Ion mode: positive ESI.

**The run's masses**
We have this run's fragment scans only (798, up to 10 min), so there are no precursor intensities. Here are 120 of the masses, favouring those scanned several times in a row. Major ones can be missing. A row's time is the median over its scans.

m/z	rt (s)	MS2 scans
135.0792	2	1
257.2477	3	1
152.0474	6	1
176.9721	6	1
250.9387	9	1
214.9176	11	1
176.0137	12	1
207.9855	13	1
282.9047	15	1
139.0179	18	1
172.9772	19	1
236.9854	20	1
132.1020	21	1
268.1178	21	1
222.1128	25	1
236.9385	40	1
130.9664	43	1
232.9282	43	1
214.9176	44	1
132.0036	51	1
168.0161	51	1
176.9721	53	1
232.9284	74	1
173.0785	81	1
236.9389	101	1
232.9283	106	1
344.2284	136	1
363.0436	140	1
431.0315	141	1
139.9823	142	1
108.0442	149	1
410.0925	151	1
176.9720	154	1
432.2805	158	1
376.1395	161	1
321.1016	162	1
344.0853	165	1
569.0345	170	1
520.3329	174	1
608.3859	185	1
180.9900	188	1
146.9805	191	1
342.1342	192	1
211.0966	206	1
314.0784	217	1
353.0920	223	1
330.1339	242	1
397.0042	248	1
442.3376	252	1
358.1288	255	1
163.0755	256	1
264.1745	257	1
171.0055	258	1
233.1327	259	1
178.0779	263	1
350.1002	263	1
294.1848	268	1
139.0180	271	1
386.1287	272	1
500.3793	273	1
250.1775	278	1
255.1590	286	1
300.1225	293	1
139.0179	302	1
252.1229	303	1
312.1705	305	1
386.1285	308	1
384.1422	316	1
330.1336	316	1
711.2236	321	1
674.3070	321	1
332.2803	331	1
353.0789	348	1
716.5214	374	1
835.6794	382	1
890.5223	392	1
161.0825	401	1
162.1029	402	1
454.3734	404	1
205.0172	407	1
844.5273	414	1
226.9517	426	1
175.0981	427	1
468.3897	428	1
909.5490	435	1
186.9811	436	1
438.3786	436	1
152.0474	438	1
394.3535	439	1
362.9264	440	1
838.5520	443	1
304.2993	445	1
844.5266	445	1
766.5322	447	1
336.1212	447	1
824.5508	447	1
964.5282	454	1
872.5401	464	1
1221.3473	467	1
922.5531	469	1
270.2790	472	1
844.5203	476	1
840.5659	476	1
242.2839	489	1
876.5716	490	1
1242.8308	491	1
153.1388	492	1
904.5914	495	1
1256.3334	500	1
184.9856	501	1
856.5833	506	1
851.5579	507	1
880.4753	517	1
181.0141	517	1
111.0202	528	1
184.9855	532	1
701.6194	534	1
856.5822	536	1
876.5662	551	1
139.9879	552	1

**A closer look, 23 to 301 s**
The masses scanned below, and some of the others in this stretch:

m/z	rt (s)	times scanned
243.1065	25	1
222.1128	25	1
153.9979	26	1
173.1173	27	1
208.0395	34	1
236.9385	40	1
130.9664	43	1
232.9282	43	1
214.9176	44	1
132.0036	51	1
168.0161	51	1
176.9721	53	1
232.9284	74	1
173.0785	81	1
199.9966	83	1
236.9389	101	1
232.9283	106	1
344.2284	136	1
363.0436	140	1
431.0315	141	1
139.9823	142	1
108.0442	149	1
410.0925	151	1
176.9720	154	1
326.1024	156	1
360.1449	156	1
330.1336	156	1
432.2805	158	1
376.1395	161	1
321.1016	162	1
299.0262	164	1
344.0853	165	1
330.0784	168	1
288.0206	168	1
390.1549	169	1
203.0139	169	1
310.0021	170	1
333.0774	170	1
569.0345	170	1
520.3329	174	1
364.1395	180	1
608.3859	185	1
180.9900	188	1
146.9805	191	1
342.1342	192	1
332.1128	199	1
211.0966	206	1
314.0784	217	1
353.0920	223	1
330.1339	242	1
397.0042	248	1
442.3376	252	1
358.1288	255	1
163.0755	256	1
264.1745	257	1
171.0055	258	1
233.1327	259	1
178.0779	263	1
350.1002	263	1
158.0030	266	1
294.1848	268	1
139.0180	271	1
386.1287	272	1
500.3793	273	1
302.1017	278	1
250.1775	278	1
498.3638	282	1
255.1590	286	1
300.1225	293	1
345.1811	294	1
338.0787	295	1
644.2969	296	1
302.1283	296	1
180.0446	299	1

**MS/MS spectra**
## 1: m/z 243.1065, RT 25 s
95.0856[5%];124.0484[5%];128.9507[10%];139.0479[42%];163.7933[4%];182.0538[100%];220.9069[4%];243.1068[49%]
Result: Ion C7H16N4NaO4+, likely [M+Na]+ of C7H16N4O4; structure open. Confidence 0.83. Class: Organic carbonic acids and derivatives.
Peak formulas, by exact mass: 243.1068 C7H16N4NaO4+ precursor | 182.0538 C5H9N3NaO3+ loss of C2H7NO | 139.0479 C4H8N2NaO2+ | 124.0484 C3H7N3NaO+

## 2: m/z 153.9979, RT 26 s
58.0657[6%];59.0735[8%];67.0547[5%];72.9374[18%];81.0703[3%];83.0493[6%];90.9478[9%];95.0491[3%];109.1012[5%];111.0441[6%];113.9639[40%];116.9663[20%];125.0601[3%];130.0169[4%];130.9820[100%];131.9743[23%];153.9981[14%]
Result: Likely inorganic or metal-containing ion. Confidence 0.80.

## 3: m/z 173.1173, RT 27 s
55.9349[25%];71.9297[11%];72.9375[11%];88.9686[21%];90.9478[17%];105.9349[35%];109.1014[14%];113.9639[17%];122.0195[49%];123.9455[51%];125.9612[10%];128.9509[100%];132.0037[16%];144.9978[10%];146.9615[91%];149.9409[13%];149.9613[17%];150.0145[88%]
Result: Ion formula probably C9H17O3+. The call may need more than this one scan. Some main peaks are unassigned, so the spectrum may be mixed.

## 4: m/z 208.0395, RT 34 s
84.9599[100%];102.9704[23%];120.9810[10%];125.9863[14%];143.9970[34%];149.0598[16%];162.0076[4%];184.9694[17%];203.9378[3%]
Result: Reads as calcium adduct ion (CaC7H10N3O2+). Confidence 0.66.

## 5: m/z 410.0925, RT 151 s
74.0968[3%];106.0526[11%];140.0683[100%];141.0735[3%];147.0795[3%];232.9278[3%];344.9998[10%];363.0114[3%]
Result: Formula only (level 4): C22H14F3N3S, [M+H]+.
Peak formulas, by exact mass: 106.0526 C6H6N2+•

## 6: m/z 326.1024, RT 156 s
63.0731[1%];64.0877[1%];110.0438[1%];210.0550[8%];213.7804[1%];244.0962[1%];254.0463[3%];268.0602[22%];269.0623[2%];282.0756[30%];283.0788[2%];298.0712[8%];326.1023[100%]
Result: The ion is C18H16NO5+. Confidence 0.98.
Peak formulas, by exact mass: 326.1023 C18H16NO5+ precursor | 298.0712 C16H12NO5+ loss of C2H4 | 282.0756 C16H12NO4+ loss of C2H4O | 268.0602 C15H10NO4+ loss of C3H6O | 254.0463 C14H8NO4+ loss of C4H8O | 244.0962 C14H14NO3+ loss of C4H2O2 | 210.0550 C13H8NO2+

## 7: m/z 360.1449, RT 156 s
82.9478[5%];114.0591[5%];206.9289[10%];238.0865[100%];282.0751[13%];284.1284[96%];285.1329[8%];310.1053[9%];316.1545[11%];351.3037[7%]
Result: Ion C19H22NO6+, likely [M+H]+ of C19H21NO6; structure open. Confidence 0.96.
Peak formulas, by exact mass: 316.1545 C18H22NO4+ loss of CO2 | 284.1284 C17H18NO3+ loss of C2H4O3 | 282.0751 C16H12NO4+ | 238.0865 C15H12NO2+

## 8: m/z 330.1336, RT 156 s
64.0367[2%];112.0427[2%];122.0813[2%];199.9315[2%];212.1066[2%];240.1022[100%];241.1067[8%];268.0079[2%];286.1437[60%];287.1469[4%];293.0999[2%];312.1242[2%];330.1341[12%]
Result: Ion C18H20NO5+, likely [M+H]+ of C18H19NO5; structure open. Confidence 0.73.
Peak formulas, by exact mass: 330.1341 C18H20NO5+ precursor | 286.1437 C17H20NO3+ loss of CO2 | 240.1022 C15H14NO2+ loss of C3H6O3

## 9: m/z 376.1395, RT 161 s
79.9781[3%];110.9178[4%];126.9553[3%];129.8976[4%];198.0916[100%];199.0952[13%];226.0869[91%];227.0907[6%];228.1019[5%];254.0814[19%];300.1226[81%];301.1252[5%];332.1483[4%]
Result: Ion C19H22NO7+, likely [M+H]+ of C19H21NO7; structure open. Confidence 0.90.
Peak formulas, by exact mass: 332.1483 C18H22NO5+ loss of CO2 | 300.1226 C17H18NO4+ loss of C2H4O3 | 254.0814 C15H12NO3+ | 228.1019 C14H14NO2+ | 226.0869 C14H12NO2+ | 198.0916 C13H12NO+

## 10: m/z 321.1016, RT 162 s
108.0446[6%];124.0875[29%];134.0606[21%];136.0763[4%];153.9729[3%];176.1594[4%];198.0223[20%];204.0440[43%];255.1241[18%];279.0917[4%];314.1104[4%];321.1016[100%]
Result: Formula C14H16N4O3S, ion [M+H]+. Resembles N4-Acetylsulfamethazine (CC(O)=Nc1ccc(S(=O)(=O)Nc2nc(C)cc(C)n2)cc1) but not peak for peak; possibly an isomer. Belongs to Benzene and substituted derivatives.
Peak formulas, by exact mass: 321.1016 C14H17N4O3S+ precursor | 255.1241 C14H15N4O+ loss of H2O2S | 204.0440 C6H10N3O3S+ | 198.0223 C8H8NO3S+ | 136.0763 C8H10NO+ | 134.0606 C8H8NO+ | 124.0875 C6H10N3+

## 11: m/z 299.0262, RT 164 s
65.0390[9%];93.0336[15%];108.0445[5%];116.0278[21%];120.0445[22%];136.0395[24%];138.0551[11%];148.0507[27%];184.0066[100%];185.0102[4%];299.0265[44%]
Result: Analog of sulfamethizole (Cc1nnc(NS(=O)(=O)c2ccc(N)cc2)s1); mass difference +27.9949, +CO. Ion C10H11N4O3S2+, neutral C10H10N4O3S2. The formula is firmer than the structure.
Peak formulas, by exact mass: 299.0265 C10H11N4O3S2+ precursor | 184.0066 C7H6NO3S+ | 148.0507 C7H6N3O+ | 138.0551 C7H8NO2+ | 136.0395 C7H6NO2+ | 120.0445 C7H6NO+ | 116.0278 C3H6N3S+ | 108.0445 C6H6NO+ | 93.0336 C6H5O+ | 65.0390 C5H5+

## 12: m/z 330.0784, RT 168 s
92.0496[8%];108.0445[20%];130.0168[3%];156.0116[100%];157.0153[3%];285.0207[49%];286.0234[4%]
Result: Losses from the precursor: C2H7N to 285.0207. Tentative formulas, best first: C9H20N3O6S2+, score 0.32; C17H16NO4S+, score 0.17.

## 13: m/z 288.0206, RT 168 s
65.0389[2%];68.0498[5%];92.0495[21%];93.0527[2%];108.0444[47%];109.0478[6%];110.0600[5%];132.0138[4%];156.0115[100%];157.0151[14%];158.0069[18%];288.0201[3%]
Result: [M+H]+ of C10H10ClN3O3S; best candidate, uncertain: Cc1onc(NS(=O)(=O)c2ccc(N)cc2)c1Cl. Confidence 0.67.
Chance of each structure for C10H10ClN3O3S [M+H]+: Cc1onc(NS(=O)(=O)c2ccc(N)cc2)c1Cl, p=0.67 | other, p=0.33
Peak formulas, by exact mass: 288.0201 C10H11ClN3O3S+ precursor | 156.0115 C6H6NO2S+ | 110.0600 C6H8NO+ | 108.0444 C6H6NO+ | 92.0495 C6H6N+ | 68.0498 C4H6N+

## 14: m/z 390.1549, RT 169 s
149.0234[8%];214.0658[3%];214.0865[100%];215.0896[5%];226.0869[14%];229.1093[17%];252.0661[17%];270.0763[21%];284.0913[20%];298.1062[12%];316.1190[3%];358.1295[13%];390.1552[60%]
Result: Ion C20H24NO7+, likely [M+H]+ of C20H23NO7; structure open. Confidence 0.75.
Peak formulas, by exact mass: 390.1552 C20H24NO7+ precursor | 358.1295 C19H20NO6+ loss of CH4O | 298.1062 C14H18O7+• | 284.0913 C16H14NO4+ | 270.0763 C15H12NO4+ | 229.1093 C14H15NO2+• | 226.0869 C14H12NO2+ | 214.0865 C13H12NO2+ | 149.0234 C8H5O3+

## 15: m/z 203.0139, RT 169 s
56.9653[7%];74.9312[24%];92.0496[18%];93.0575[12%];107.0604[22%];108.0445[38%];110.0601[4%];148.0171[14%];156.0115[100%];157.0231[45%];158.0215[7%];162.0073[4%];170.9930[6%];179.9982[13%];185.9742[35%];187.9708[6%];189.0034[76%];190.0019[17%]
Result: Unknown.

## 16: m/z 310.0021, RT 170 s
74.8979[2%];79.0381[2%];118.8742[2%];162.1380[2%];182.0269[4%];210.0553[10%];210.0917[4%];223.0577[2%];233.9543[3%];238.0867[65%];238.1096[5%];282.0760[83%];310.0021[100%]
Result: Appears at about the same time as scan 13, and the two masses fit one molecule, C10H10ClN3O3S, as [M+H]+ there and [M+Na]+ here. The ion is then C10H10ClN3NaO3S+.

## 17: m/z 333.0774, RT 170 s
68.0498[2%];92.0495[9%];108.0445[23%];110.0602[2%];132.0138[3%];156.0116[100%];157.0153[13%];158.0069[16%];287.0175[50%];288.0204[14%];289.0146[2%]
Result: Unassigned.

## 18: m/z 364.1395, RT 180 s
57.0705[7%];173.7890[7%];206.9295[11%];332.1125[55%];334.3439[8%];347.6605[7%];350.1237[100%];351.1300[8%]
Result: Ion formula probably C18H22NO7+. This scan alone may not settle the call. Confidence 0.82.
Peak formulas, by exact mass: 350.1237 C17H20NO7+ loss of CH2 | 332.1125 C17H18NO6+ loss of CH4O | 57.0705 C4H9+

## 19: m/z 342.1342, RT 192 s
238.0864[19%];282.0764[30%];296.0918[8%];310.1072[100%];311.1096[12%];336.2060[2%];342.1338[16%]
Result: Ion formula probably C19H20NO5+. Confidence 0.60.
Peak formulas, by exact mass: 342.1338 C19H20NO5+ precursor | 310.1072 C18H16NO4+ loss of CH4O | 296.0918 C17H14NO4+ loss of C2H6O | 282.0764 C16H12NO4+ loss of C3H8O | 238.0864 C15H12NO2+

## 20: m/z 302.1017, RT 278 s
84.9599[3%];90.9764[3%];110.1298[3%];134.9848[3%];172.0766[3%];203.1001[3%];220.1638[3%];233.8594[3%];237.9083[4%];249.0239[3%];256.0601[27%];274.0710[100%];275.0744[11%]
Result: Ion formula probably C16H16NO5+. Confidence 0.82.
Chance of each structure for C16H15NO5 [M+H]+: CCOC(=O)c1cn2c(cc1=O)-c1cc(O)c(O)cc1CC2, p=0.07 | CCOC(=O)c1cn2c3c(cc(OC)cc3c1=O)C(=O)CC2, p=0.07 | other, p=0.86
Peak formulas, by exact mass: 274.0710 C14H12NO5+ loss of C2H4 | 256.0601 C14H10NO4+ loss of C2H6O

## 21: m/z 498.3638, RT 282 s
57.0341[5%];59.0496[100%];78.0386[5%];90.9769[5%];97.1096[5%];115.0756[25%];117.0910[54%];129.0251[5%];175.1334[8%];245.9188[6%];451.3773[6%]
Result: Ion C24H52NO9+, likely [M+NH4]+ of C24H48O9; structure open. Confidence 0.87. Class: Organooxygen compounds.
Peak formulas, by exact mass: 175.1334 C9H19O3+ | 117.0910 C6H13O2+ | 115.0756 C6H11O2+ | 59.0496 C3H7O+ | 57.0341 C3H5O+

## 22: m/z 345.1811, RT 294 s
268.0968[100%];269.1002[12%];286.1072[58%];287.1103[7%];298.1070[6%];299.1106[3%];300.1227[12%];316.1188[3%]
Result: Ion formula probably C19H25N2O4+. Confidence 0.77.
Chance of each structure for C19H21NO4 [M+NH4]+: CCCOC(=O)c1cccc(N2C(=O)C3C4CCC(C4)C3C2=O)c1, p=0.12 | CC(C)OC(=O)c1cccc(N2C(=O)C3C4CCC(C4)C3C2=O)c1, p=0.08 | CC(C)OC(=O)c1cc2cc3c4c(c2oc1=O)CCCN4CCC3, p=0.04 | other, p=0.76
Peak formulas, by exact mass: 300.1227 C17H18NO4+ loss of C2H7N | 286.1072 C16H16NO4+ loss of C3H9N | 268.0968 C16H14NO3+

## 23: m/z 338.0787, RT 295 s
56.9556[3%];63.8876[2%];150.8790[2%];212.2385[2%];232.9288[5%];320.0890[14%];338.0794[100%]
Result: The ion is C17H17KNO4+. Another ion of the same compound would help confirm this.

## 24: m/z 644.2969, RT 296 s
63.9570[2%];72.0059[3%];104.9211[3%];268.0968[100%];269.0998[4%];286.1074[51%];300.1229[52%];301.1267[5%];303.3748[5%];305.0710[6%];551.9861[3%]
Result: Tentative formulas, best first: C32H48NNaO9P+, score 0.16; C36H42N3O8+, score 0.10.

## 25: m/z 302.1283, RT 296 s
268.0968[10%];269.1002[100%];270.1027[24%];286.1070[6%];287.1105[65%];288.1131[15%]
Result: Ion formula probably C19H16N3O+. Some main peaks are unassigned, so the spectrum may be mixed.

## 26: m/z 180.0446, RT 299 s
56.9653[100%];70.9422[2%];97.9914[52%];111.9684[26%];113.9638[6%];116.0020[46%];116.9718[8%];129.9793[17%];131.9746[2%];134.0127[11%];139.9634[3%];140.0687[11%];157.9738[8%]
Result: Reads as calcium adduct ion (CaC6H10N3O+). Confidence 0.52.

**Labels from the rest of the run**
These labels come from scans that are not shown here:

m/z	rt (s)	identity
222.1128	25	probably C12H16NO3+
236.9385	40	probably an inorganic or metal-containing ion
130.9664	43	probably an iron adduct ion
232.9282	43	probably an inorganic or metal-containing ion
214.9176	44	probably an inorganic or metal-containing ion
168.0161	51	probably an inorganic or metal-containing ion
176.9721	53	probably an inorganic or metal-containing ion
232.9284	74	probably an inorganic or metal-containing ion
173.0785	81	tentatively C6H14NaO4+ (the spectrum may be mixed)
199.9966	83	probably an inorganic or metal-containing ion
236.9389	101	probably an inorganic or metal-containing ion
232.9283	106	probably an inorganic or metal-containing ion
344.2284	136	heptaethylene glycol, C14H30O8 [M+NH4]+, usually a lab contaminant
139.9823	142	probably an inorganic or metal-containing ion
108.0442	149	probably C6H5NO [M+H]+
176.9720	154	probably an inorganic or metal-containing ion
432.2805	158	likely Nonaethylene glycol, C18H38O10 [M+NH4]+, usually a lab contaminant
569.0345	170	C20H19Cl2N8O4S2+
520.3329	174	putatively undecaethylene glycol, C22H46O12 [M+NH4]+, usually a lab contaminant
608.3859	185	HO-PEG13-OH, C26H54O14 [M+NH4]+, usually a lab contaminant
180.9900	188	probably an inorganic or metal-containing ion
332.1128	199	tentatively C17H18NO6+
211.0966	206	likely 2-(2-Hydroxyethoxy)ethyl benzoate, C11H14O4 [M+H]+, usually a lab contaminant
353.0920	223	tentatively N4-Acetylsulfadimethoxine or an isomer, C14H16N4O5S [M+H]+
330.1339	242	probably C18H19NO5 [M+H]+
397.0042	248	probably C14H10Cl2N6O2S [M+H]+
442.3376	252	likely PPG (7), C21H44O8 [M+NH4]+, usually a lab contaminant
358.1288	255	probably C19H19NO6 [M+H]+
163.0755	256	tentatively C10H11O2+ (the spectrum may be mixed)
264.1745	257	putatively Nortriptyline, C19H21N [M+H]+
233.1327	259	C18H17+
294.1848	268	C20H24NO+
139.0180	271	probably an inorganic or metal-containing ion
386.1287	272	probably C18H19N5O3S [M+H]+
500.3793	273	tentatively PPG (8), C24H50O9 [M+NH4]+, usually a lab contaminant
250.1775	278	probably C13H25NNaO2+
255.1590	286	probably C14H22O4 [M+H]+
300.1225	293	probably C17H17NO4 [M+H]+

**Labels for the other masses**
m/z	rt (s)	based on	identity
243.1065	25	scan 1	probably C7H16N4O4 [M+Na]+
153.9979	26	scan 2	probably an inorganic or metal-containing ion
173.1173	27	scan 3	tentatively C9H17O3+ (the spectrum may be mixed)
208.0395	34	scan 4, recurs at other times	probably a calcium adduct ion (perhaps background, or a peak's tail)
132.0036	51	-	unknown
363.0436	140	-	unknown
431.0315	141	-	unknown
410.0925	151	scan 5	probably C22H14F3N3S [M+H]+
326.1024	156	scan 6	C18H16NO5+
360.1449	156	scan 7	probably C19H21NO6 [M+H]+
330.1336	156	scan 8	probably C18H19NO5 [M+H]+
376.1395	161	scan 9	probably C19H21NO7 [M+H]+
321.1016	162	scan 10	tentatively N4-Acetylsulfamethazine or an isomer, C14H16N4O3S [M+H]+
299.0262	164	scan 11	C10H11N4O3S2+
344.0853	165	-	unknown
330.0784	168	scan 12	unknown
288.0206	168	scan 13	tentatively Cc1onc(NS(=O)(=O)c2ccc(N)cc2)c1Cl, C10H10ClN3O3S [M+H]+, often an added standard
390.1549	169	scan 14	probably C20H23NO7 [M+H]+
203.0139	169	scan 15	unknown
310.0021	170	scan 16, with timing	probably [M+Na]+ of the molecule that gives 288.0206 (tentatively Cc1onc(NS(=O)(=O)c2ccc(N)cc2)c1Cl), often an added standard
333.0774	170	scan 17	unknown
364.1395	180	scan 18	tentatively C18H22NO7+
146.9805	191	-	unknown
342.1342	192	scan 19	tentatively C19H20NO5+
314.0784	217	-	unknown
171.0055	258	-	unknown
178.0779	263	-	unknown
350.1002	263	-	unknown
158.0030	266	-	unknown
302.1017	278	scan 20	tentatively C16H16NO5+
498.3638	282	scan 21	probably C24H48O9 [M+NH4]+
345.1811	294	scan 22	tentatively C19H25N2O4+
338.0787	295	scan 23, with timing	probably [M+K]+ of the molecule that gives 300.1225 (C17H17NO4)
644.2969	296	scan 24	unknown
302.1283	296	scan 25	tentatively C19H16N3O+ (the spectrum may be mixed)
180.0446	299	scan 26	probably a calcium adduct ion

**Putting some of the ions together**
- At 168 s, 2 masses probably come from one molecule, tentatively Cc1onc(NS(=O)(=O)c2ccc(N)cc2)c1Cl (C10H10ClN3O3S), often an added standard: 288.0206 [M+H]+ and 310.0021 [M+Na]+.
- At 293 s, 2 masses probably come from one molecule, C17H17NO4: 300.1225 [M+H]+ and 338.0787 [M+K]+.